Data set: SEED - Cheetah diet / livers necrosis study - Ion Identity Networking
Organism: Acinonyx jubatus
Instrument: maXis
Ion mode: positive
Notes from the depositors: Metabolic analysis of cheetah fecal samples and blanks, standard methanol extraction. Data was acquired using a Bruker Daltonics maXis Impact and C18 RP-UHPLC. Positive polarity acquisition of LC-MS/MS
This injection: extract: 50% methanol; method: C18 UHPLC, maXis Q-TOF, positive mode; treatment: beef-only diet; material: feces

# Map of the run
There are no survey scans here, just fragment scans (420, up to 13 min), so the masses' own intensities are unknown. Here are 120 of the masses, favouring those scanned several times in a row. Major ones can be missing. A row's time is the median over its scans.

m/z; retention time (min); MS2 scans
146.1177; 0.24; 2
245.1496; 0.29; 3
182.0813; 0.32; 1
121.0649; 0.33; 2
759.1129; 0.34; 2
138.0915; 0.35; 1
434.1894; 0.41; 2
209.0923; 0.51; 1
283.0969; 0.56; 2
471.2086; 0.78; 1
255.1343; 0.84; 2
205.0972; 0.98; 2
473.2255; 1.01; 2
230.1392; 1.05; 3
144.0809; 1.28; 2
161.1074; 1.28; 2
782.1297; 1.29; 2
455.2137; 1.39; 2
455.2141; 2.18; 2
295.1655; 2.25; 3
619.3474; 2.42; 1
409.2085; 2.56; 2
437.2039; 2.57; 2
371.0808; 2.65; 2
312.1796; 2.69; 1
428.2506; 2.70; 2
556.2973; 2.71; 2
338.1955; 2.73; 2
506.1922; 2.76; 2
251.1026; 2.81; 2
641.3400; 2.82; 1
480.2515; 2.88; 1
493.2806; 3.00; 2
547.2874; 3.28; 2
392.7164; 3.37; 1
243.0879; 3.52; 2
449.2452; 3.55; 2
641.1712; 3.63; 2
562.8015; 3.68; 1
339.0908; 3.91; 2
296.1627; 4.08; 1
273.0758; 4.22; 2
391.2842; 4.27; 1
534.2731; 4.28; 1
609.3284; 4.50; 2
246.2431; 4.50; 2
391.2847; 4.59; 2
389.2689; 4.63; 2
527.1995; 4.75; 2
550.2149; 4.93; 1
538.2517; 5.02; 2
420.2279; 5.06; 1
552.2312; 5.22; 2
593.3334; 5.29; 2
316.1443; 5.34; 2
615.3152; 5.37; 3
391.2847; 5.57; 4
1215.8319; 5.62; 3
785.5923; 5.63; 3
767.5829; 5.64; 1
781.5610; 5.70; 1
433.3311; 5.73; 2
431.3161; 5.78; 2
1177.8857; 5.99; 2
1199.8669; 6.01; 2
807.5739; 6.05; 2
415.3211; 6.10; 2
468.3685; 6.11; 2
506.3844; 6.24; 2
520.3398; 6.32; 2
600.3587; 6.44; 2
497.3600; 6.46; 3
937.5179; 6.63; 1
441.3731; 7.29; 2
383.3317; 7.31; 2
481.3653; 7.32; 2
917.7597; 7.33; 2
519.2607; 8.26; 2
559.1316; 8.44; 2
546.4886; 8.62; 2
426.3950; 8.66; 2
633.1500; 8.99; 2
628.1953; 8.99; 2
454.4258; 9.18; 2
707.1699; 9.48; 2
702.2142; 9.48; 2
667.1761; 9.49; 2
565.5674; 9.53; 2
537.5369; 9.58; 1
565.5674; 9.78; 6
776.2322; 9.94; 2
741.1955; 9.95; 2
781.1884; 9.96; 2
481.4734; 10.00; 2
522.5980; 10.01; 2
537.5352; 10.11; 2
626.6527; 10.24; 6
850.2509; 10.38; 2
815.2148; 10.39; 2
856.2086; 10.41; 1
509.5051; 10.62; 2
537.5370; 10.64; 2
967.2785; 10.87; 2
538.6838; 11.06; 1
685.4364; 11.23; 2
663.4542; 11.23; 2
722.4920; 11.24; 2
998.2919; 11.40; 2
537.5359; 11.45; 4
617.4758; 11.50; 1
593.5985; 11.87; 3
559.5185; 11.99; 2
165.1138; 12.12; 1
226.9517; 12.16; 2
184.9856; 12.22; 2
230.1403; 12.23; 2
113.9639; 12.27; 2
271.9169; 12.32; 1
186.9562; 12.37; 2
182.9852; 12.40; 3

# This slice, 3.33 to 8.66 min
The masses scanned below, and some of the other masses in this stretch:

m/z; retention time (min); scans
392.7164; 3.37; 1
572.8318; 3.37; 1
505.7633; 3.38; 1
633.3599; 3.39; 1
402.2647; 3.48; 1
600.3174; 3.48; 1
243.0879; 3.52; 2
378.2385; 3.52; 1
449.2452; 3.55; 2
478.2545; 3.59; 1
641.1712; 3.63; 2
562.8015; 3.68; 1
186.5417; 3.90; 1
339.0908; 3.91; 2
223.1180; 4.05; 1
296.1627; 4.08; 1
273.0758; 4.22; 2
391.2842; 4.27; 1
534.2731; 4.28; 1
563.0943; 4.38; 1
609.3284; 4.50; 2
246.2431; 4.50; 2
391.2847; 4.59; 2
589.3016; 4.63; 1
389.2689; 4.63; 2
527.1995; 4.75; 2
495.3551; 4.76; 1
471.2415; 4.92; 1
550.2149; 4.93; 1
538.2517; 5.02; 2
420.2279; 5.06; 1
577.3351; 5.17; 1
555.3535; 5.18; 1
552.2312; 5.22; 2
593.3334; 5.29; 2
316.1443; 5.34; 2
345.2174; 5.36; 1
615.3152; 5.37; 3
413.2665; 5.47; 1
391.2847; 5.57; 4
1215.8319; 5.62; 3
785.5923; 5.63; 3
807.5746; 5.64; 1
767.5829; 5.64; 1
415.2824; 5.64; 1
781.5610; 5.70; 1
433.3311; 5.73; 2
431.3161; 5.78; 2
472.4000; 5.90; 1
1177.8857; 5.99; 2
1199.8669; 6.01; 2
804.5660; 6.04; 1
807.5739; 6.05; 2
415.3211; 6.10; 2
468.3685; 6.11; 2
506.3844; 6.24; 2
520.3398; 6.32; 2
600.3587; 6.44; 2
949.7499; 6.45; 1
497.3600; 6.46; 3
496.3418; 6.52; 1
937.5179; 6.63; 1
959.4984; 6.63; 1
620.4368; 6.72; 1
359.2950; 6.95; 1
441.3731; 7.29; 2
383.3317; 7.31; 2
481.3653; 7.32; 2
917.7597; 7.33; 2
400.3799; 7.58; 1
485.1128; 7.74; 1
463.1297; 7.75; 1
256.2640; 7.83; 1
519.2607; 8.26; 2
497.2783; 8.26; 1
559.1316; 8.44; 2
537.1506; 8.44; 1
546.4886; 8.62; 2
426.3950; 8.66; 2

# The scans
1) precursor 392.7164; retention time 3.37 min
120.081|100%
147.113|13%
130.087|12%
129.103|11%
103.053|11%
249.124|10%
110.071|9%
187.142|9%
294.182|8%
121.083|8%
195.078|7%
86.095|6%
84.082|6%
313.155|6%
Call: Small ions: 147.113 C6H15N2O2+, 130.087 C6H12NO2+, 129.103 C6H13N2O+, 120.081 C8H10N+, 110.071 C5H8N3+. Formula: undetermined. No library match.

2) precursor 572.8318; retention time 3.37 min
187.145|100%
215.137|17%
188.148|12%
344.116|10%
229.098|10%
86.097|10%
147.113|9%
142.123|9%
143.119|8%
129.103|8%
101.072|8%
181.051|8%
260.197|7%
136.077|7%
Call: Small ions: 147.113 C6H15N2O2+, 142.123 C8H16NO+, 129.103 C6H13N2O+, 101.072 C4H9N2O+, 86.097 C5H12N+. Formula: undetermined. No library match.

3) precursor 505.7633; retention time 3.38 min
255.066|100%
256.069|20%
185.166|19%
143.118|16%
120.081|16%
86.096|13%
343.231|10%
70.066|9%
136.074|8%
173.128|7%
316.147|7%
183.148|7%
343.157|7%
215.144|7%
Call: Small ions: 143.118 C7H15N2O+, 120.081 C8H10N+, 86.096 C5H12N+, 70.066 C4H8N+. Formula: undetermined. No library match.

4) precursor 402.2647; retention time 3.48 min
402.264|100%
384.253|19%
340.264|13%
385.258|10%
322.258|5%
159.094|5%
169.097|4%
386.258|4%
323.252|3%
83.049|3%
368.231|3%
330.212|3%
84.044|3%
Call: Tentative composition C24H36NO4+. A better scan would help confirm this.
Chance of each structure for C24H35NO4 [M+H]+:
- Aspochalasin D, CC1=CC2C=C(C)C(C)C3C(CC(C)C)N=C(O)C23C(=O)C=CC(O)C(O)CC1: 0.12
- Aspochalasin S, CC1=CC2C=C(C)C(C)C3C(CC(C)C)NC(=O)C23C(=O)CC(O)C(=O)CCC1: 0.04
- Aspochalasin P, CC1=CC2C=C(C)C(C)C3C(CC(C)C)NC(=O)C23C(=O)CCC(=O)C(O)CC1: 0.03
- none of these: 0.81
Fragment ions:
- 83.049: C5H7O+
- 84.044: C4H6NO+
- 340.264: C23H34NO+ (loss of CH2O3)
- 384.253: C24H34NO3+ (loss of H2O)
- 402.264: C24H36NO4+ precursor

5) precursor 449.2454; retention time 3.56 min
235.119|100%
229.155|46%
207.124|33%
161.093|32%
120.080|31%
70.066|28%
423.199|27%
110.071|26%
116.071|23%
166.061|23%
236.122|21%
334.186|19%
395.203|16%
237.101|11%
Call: Reads as magnesium adduct ion (MgC17H37N4O8+).

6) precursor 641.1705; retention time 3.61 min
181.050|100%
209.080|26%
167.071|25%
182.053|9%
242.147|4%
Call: Ion C28H33O17+, likely [M+H]+ of C28H32O17; structure open. Another ion of the same compound would help confirm this.
Fragment ions:
- 167.071: C9H11O3+
- 181.050: C9H9O4+
- 209.080: C11H13O4+

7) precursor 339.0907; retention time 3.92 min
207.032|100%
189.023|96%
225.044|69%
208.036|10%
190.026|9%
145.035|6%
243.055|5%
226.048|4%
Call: Reads as siloxane background ion.

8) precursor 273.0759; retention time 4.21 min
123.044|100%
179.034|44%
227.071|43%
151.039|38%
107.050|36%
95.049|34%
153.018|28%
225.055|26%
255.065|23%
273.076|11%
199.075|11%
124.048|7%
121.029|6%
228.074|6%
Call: Tentatively BIDD:ER0071, O=C1c2c(O)cc(O)cc2OCC1c1ccc(O)cc1 (C15H12O5, [M+H]+). Likely class: Isoflavonoids.
Chance of each structure for C15H12O5 [M+H]+:
- BIDD:ER0071, O=C1c2c(O)cc(O)cc2OCC1c1ccc(O)cc1: 0.51
- 6-Hydroxydihydrodaidzein, O=C1c2cc(O)c(O)cc2OCC1c1ccc(O)cc1: 0.18
- 8-Hydroxydihydrodaidzein, O=C1c2ccc(O)c(O)c2OCC1c1ccc(O)cc1: 0.05
- 7,8-dihydroxy-3-(4-hydroxyphenyl)-3,4-dihydrochromen-2-one, O=C1Oc2c(ccc(O)c2O)CC1c1ccc(O)cc1: 0.04
- none of these: 0.22
Fragment ions:
- 95.049: C6H7O+ (loss of C9H6O4)
- 107.050: C7H7O+ (loss of C8H6O4)
- 121.029: C7H5O2+ (loss of C8H8O3)
- 123.044: C7H7O2+ (loss of C8H6O3)
- 151.039: C8H7O3+ (loss of C7H6O2)
- 153.018: C7H5O4+ (loss of C8H8O)
- 179.034: C9H7O4+ (loss of C6H6O)
- 199.075: C13H11O2+ (loss of C2H2O3)
- 225.055: C14H9O3+ (loss of CH4O2)
- 227.071: C14H11O3+ (loss of CH2O2)
- 255.065: C15H11O4+ (loss of H2O)
- 273.076: C15H13O5+ precursor

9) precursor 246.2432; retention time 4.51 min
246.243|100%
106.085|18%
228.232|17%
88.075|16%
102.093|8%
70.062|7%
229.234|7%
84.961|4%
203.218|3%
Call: Ion formula C14H32NO2+; adduct and structure open. A better scan would help confirm this.

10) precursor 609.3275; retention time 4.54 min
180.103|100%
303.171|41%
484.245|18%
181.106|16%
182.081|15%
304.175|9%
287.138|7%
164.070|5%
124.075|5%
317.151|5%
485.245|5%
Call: Ion C33H45N4O7+, likely [M+H]+ of C33H44N4O7; structure open. Likely class: Tetrapyrroles and derivatives.
Fragment ions:
- 164.070: C9H10NO2+
- 180.103: C10H14NO2+
- 182.081: C9H12NO3+
- 287.138: C16H19N2O3+
- 303.171: C17H23N2O3+
- 317.151: C17H21N2O4+
- 484.245: C26H34N3O6+ (loss of C7H11NO)
- 485.245: C30H33N2O4+

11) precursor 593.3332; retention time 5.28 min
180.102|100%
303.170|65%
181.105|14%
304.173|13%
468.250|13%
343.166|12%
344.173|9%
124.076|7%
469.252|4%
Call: Tentatively Urobilinogen, CCC1=C(C)C(Cc2[nH]c(Cc3[nH]c(CC4NC(=O)C(C)=C4CC)c(C)c3CCC(=O)O)c(CCC(=O)O)c2C)NC1=O (C33H44N4O6, [M+H]+). Likely class: Tetrapyrroles and derivatives.
Chance of each structure for C33H44N4O6 [M+H]+:
- Urobilinogen, CCC1=C(C)C(Cc2[nH]c(Cc3[nH]c(CC4NC(=O)C(C)=C4CC)c(C)c3CCC(=O)O)c(CCC(=O)O)c2C)NC1=O: 0.65
- CCC1=C(C)C(Cc2[nH]c(Cc3[nH]c(CC4NC(=O)C(CC)=C4C)c(C)c3CCC(=O)O)c(CCC(=O)O)c2C)NC1=O: 0.06
- none of these: 0.29
Fragment ions:
- 124.076: C7H10NO+
- 180.102: C10H14NO2+
- 303.170: C17H23N2O3+
- 343.166: C19H23N2O4+
- 468.250: C26H34N3O5+ (loss of C7H11NO)

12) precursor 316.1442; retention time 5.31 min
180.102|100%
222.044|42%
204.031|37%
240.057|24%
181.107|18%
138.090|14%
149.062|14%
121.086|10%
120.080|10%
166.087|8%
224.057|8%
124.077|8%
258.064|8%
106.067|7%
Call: Reads as calcium adduct ion (CaC13H26NO5+).

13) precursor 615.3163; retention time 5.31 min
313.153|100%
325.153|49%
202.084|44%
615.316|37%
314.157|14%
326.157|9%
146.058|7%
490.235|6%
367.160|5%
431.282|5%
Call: Comes out with scan 11, and together they fit one molecule, C33H44N4O6, as [M+H]+ there and [M+Na]+ here. Likely Urobilinogen, CCC1=C(C)C(Cc2[nH]c(Cc3[nH]c(CC4NC(=O)C(C)=C4CC)c(C)c3CCC(=O)O)c(CCC(=O)O)c2C)NC1=O (C33H44N4O6, [M+Na]+). Likely class: Tetrapyrroles and derivatives.
Chance of each structure for C33H44N4O6 [M+Na]+:
- Urobilinogen, CCC1=C(C)C(Cc2[nH]c(Cc3[nH]c(CC4NC(=O)C(C)=C4CC)c(C)c3CCC(=O)O)c(CCC(=O)O)c2C)NC1=O: 0.72
- CCC1=C(C)C(Cc2[nH]c(Cc3[nH]c(CC4NC(=O)C(CC)=C4C)c(C)c3CCC(=O)O)c(CCC(=O)O)c2C)NC1=O: 0.08
- none of these: 0.20
Fragment ions:
- 146.058: C7H9NNaO+
- 202.084: C10H13NNaO2+
- 313.153: C16H22N2NaO3+
- 325.153: C17H22N2NaO3+
- 431.282: C27H35N4O+ (loss of C6H9NaO5)
- 615.316: C33H44N4NaO6+ precursor

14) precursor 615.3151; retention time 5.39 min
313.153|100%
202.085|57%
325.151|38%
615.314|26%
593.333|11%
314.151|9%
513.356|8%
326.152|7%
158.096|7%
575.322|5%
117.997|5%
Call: Appears at about the same time as scan 11, and the two masses fit one molecule, C33H44N4O6, as [M+H]+ there and [M+Na]+ here. Likely Urobilinogen, CCC1=C(C)C(Cc2[nH]c(Cc3[nH]c(CC4NC(=O)C(C)=C4CC)c(C)c3CCC(=O)O)c(CCC(=O)O)c2C)NC1=O (C33H44N4O6, [M+Na]+). Likely class: Tetrapyrroles and derivatives.
Chance of each structure for C33H44N4O6 [M+Na]+:
- Urobilinogen, CCC1=C(C)C(Cc2[nH]c(Cc3[nH]c(CC4NC(=O)C(C)=C4CC)c(C)c3CCC(=O)O)c(CCC(=O)O)c2C)NC1=O: 0.71
- CCC1=C(C)C(Cc2[nH]c(Cc3[nH]c(CC4NC(=O)C(CC)=C4C)c(C)c3CCC(=O)O)c(CCC(=O)O)c2C)NC1=O: 0.08
- none of these: 0.21
Fragment ions:
- 202.085: C10H10N4O+•
- 313.153: C16H22N2NaO3+
- 314.151: C17H20N3O3+
- 325.151: C14H21N4O5+
- 615.314: C33H44N4NaO6+ precursor

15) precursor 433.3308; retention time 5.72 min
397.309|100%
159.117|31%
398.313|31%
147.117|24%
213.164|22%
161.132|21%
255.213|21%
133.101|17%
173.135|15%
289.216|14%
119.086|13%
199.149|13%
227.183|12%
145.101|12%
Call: Ion formula C27H45O4+; adduct and structure open.

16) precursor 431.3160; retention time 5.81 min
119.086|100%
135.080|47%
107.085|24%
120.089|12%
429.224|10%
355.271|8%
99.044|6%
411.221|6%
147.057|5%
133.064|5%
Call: Ion C27H43O4+, likely [M+H]+ of C27H42O4; structure open.
Fragment ions:
- 99.044: C5H7O2+
- 107.085: C8H11+
- 119.086: C9H11+
- 133.064: C9H9O+
- 135.080: C9H11O+

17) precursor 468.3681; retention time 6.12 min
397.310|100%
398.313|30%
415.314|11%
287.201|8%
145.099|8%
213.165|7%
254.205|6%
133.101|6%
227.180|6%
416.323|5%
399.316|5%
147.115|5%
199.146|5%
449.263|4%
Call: Likely trihydroxycholestanoic acid, CC(CCCC(C)C1CCC2C3C(O)CC4CC(O)CCC4(C)C3CC(O)C12C)C(=O)O or a close isomer (C27H46O5, [M+NH4]+). Likely class: Steroids and steroid derivatives.
Chance of each structure for C27H46O5 [M+NH4]+:
- trihydroxycholestanoic acid, CC(CCCC(C)C1CCC2C3C(O)CC4CC(O)CCC4(C)C3CC(O)C12C)C(=O)O: 0.10
- CCCC1C(O)C2C(CC(O)C3(C)C(C(C)CCC(=O)O)CCC23)C2(C)CCC(O)CC12: 0.06
- 1beta,3alpha,7alpha-trihydroxy-5beta-cholestan-26-oic acid, CC(CCCC(C)C1CCC2C3C(O)CC4CC(O)CC(O)C4(C)C3CCC12C)C(=O)O: 0.06
- CC(CCCC(C)C1CC(O)C2C3C(O)CC4CC(O)CCC4(C)C3CCC12C)C(=O)O: 0.05
- none of these: 0.73
Fragment ions:
- 133.101: C10H13+
- 213.165: C16H21+
- 227.180: C17H23+
- 397.310: C27H41O2+

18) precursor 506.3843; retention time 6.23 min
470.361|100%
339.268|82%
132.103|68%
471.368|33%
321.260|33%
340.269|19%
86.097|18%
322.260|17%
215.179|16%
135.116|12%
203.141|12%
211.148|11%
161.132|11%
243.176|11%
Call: Ion formula C30H52NO5+; adduct and structure open.

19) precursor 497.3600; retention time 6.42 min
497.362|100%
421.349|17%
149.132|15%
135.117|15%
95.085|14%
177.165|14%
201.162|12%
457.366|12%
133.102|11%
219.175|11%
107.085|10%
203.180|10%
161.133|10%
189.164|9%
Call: Small ions: 161.133 C12H17+, 149.132 C11H17+, 135.117 C10H15+, 107.085 C8H11+. Ranked ion formulas (unconfirmed): C30H50NaO4+ 0.24. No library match.

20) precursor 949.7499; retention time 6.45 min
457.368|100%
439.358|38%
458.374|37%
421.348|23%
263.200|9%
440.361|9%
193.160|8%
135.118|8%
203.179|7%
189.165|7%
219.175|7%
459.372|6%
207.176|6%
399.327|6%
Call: Tentative composition C60H101O8+.
Fragment ions:
- 135.118: C10H15+
- 193.160: C13H21O+
- 203.179: C15H23+
- 219.175: C15H23O+
- 263.200: C17H27O2+
- 399.327: C27H43O2+
- 421.348: C30H45O+
- 439.358: C30H47O2+
- 457.368: C30H49O3+

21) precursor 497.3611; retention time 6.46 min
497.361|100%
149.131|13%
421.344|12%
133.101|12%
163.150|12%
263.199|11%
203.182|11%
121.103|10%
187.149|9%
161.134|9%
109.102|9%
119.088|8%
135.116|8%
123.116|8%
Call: Tentative composition C32H49O4+. A better scan would help confirm this.

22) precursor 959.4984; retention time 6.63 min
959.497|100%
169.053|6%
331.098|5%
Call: Ion formula C49H76NaO17+; adduct and structure open. Another ion of the same compound would help confirm this.

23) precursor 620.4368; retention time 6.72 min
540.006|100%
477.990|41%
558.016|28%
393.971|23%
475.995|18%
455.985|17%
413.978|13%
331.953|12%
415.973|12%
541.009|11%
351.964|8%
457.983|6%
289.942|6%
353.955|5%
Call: Tentative composition C32H62NO10+. This spectrum alone may not be enough to confirm it. Much of the strong signal is not assigned to this ion.

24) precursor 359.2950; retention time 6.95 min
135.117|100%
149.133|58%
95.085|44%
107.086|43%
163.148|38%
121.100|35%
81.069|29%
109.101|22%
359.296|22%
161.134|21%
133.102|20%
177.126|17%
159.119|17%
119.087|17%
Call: Tentatively Lithocholic acid, CC(CCC(=O)O)C1CCC2C3CCC4CC(O)CCC4(C)C3CCC12C (C24H40O3, [M+H-H2O]+). Likely class: Steroids and steroid derivatives.
Chance of each structure for C24H40O3 [M+H-H2O]+:
- Lithocholic acid, CC(CCC(=O)O)C1CCC2C3CCC4CC(O)CCC4(C)C3CCC12C: 0.59
- CC(CCC(=O)O)C1CCC2C3CCC4CCCC(O)C4(C)C3CCC12C: 0.04
- 7alpha-Hydroxy-5beta-cholan-24-oic Acid, CC(CCC(=O)O)C1CCC2C3C(O)CC4CCCCC4(C)C3CCC12C: 0.03
- none of these: 0.34
Fragment ions:
- 81.069: C6H9+
- 95.085: C7H11+
- 107.086: C8H11+
- 109.101: C8H13+
- 121.100: C9H13+
- 133.102: C10H13+
- 135.117: C10H15+
- 149.133: C11H17+
- 163.148: C12H19+ (loss of C12H20O2)
- 359.296: C24H39O2+ precursor

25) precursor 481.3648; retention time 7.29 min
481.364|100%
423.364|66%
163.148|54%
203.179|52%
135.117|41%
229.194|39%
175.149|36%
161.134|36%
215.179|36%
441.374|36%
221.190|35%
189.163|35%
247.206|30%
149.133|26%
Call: Ion C30H50NaO3+, likely [M+Na]+ of C30H50O3; structure open.
Fragment ions:
- 135.117: C10H15+
- 149.133: C11H17+
- 161.134: C12H17+
- 163.148: C12H19+
- 189.163: C14H21+
- 215.179: C16H23+
- 221.190: C15H25O+
- 247.206: C17H27O+
- 423.364: C30H47O+
- 441.374: C30H49O2+ (loss of HNaO)
- 481.364: C30H50NaO3+ precursor

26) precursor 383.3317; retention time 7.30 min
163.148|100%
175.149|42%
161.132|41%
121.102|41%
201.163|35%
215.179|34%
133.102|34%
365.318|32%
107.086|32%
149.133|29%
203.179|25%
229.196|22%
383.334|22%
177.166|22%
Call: Ion C27H43O+, likely [M+H]+ of C27H42O; structure open. Likely class: Steroids and steroid derivatives.
Fragment ions:
- 107.086: C8H11+
- 121.102: C9H13+
- 133.102: C10H13+
- 149.133: C11H17+
- 161.132: C12H17+
- 163.148: C12H19+
- 175.149: C13H19+
- 201.163: C15H21+ (loss of C12H22O)
- 203.179: C15H23+ (loss of C12H20O)
- 229.196: C17H25+ (loss of C10H18O)
- 383.334: C27H43O+ precursor

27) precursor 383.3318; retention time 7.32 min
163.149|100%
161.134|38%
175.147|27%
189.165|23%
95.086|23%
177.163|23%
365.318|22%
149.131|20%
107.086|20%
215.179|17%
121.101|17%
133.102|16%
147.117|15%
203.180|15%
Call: Ion C27H43O+, likely [M+H]+ of C27H42O; structure open. Likely class: Steroids and steroid derivatives.
Fragment ions:
- 95.086: C7H11+
- 107.086: C8H11+
- 121.101: C9H13+
- 133.102: C10H13+
- 147.117: C11H15+
- 163.149: C12H19+
- 189.165: C14H21+ (loss of C13H22O)
- 203.180: C15H23+ (loss of C12H20O)
- 215.179: C16H23+ (loss of C11H20O)

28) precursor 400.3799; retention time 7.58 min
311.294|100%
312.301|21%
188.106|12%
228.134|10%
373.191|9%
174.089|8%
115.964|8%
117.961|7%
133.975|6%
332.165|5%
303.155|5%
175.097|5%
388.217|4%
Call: Ion formula C24H50NO3+; adduct and structure open. A better scan would help confirm this.
Fragment ions:
- 311.294: C20H39O2+ (loss of C4H11NO)

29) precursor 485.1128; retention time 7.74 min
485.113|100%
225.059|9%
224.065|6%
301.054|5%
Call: Reads as siloxane background ion. A better scan would help confirm this.

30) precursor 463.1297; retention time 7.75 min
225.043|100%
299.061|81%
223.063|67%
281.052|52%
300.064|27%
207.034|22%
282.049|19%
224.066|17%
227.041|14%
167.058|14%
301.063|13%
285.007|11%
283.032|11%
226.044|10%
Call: Formula: undetermined. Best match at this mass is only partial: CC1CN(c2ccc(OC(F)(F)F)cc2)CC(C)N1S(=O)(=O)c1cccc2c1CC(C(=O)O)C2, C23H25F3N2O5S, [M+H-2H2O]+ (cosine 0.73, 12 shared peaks).

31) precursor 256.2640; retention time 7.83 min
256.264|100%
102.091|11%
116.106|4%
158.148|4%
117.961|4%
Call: Ion C16H34NO+, likely [M+H]+ of C16H33NO; structure open.
Chance of each structure for C16H33NO [M+H]+:
- N-(9-methyldecyl)pentanamide, CCCCC(=O)NCCCCCCCCC(C)C: 0.19
- N-undecylpentanamide, CCCCCCCCCCCNC(=O)CCCC: 0.11
- Palmitamide, CCCCCCCCCCCCCCCC(N)=O: 0.05
- none of these: 0.65
Fragment ions:
- 102.091: C5H12NO+ (loss of C11H22)
- 116.106: C6H14NO+ (loss of C10H20)
- 256.264: C16H34NO+ precursor

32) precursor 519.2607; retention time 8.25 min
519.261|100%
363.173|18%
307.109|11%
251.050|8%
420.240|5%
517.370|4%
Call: Tentative composition C32H36N2NaO3+. Another ion of the same compound would help confirm this.

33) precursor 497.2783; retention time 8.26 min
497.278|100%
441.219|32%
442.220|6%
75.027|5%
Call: Tentative composition C28H43NaO4P+. Another ion of the same compound would help confirm this.

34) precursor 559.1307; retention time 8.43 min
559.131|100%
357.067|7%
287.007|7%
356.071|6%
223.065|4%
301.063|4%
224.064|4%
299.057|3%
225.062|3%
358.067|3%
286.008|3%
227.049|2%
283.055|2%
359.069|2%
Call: Reads as siloxane background ion. A better scan would help confirm this.

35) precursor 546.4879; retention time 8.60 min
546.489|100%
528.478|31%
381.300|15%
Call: Ion formula C35H64NO3+; adduct and structure open. A better scan would help confirm this.
Fragment ions:
- 528.478: C35H62NO2+ (loss of H2O)
- 546.489: C35H64NO3+ precursor

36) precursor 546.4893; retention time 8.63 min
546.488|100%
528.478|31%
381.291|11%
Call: Ion formula C35H64NO3+; adduct and structure open. A better scan would help confirm this.
Fragment ions:
- 528.478: C35H62NO2+ (loss of H2O)
- 546.488: C35H64NO3+ precursor

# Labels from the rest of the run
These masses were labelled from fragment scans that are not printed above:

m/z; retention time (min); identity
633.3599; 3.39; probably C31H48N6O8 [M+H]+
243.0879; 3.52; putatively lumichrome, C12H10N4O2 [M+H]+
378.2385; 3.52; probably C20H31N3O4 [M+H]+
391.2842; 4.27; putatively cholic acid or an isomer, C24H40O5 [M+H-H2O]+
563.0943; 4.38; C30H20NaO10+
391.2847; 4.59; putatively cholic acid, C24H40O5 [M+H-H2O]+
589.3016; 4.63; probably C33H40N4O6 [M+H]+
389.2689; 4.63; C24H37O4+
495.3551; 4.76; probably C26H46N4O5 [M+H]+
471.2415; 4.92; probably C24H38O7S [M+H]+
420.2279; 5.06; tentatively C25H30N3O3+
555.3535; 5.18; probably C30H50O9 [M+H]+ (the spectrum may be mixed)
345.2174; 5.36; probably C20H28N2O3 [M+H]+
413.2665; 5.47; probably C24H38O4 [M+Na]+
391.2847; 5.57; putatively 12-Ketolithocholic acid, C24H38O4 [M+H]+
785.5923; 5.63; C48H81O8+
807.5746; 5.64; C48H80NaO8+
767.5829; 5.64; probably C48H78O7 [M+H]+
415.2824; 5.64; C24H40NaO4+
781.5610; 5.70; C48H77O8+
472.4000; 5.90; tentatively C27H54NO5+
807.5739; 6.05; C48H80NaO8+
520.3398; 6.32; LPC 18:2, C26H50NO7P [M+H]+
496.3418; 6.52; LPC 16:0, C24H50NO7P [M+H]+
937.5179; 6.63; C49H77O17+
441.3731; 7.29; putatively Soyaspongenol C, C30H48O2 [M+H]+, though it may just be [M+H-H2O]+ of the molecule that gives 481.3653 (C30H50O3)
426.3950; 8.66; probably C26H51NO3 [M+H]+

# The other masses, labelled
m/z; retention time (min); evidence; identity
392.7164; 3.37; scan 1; unknown
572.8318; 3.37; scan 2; unknown
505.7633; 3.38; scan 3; unknown
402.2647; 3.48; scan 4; tentatively C24H36NO4+
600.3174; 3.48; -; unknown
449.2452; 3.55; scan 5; probably a magnesium adduct ion
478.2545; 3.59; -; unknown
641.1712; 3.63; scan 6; probably C28H32O17 [M+H]+
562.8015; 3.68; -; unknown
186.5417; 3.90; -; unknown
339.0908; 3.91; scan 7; probably a siloxane background ion
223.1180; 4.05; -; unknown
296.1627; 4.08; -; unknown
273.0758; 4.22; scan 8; tentatively BIDD:ER0071, C15H12O5 [M+H]+
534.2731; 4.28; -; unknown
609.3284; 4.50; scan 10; probably C33H44N4O7 [M+H]+
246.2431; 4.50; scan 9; probably C14H32NO2+
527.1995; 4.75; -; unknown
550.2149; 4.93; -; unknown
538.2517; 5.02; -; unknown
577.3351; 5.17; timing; probably [M+Na]+ of the molecule that gives 555.3535 (C30H50O9)
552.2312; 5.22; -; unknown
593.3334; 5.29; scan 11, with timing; probably [M+H]+ of the molecule that gives 615.3152 (likely Urobilinogen)
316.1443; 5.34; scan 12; probably a calcium adduct ion
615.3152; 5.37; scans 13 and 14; likely Urobilinogen, C33H44N4O6 [M+Na]+
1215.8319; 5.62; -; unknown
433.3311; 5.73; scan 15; probably C27H45O4+
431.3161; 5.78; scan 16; probably C27H42O4 [M+H]+
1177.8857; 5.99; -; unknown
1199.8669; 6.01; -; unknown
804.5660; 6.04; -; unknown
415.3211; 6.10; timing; probably [M+H-2H2O]+ of the molecule that gives 468.3685 (likely trihydroxycholestanoic acid or an isomer)
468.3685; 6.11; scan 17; likely trihydroxycholestanoic acid or an isomer, C27H46O5 [M+NH4]+
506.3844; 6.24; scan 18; probably C30H52NO5+
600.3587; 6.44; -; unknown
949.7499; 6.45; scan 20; tentatively C60H101O8+
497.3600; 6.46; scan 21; tentatively C32H49O4+
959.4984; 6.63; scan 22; probably C49H76NaO17+
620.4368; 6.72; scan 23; tentatively C32H62NO10+ (the spectrum may be mixed)
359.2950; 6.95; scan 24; tentatively Lithocholic acid, C24H40O3 [M+H-H2O]+
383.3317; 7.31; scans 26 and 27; probably C27H42O [M+H]+
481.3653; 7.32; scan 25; probably C30H50O3 [M+Na]+
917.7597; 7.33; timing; probably [2M+H]+ of the molecule that gives 481.3653 (C30H50O3)
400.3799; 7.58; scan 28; probably C24H50NO3+
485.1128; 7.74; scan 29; probably a siloxane background ion
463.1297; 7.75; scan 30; unknown
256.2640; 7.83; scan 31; probably C16H33NO [M+H]+
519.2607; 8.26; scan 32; tentatively C32H36N2NaO3+
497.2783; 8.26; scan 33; tentatively C28H43NaO4P+
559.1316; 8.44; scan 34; probably a siloxane background ion
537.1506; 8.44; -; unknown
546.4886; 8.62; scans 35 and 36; probably C35H64NO3+

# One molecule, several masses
- At 5.18 min, 2 masses probably come from one molecule, C30H50O9: 555.3535 [M+H]+ and 577.3351 [M+Na]+.
- At 5.37 min, 2 masses probably come from one molecule, likely Urobilinogen (C33H44N4O6): 615.3152 [M+Na]+ and 593.3334 [M+H]+.
- At 6.11 min, 2 masses probably come from one molecule, likely trihydroxycholestanoic acid or an isomer (C27H46O5): 468.3685 [M+NH4]+ and 415.3211 [M+H-2H2O]+.
- At 7.32 min, 2 masses probably come from one molecule, C30H50O3: 481.3653 [M+Na]+ and 917.7597 [2M+H]+.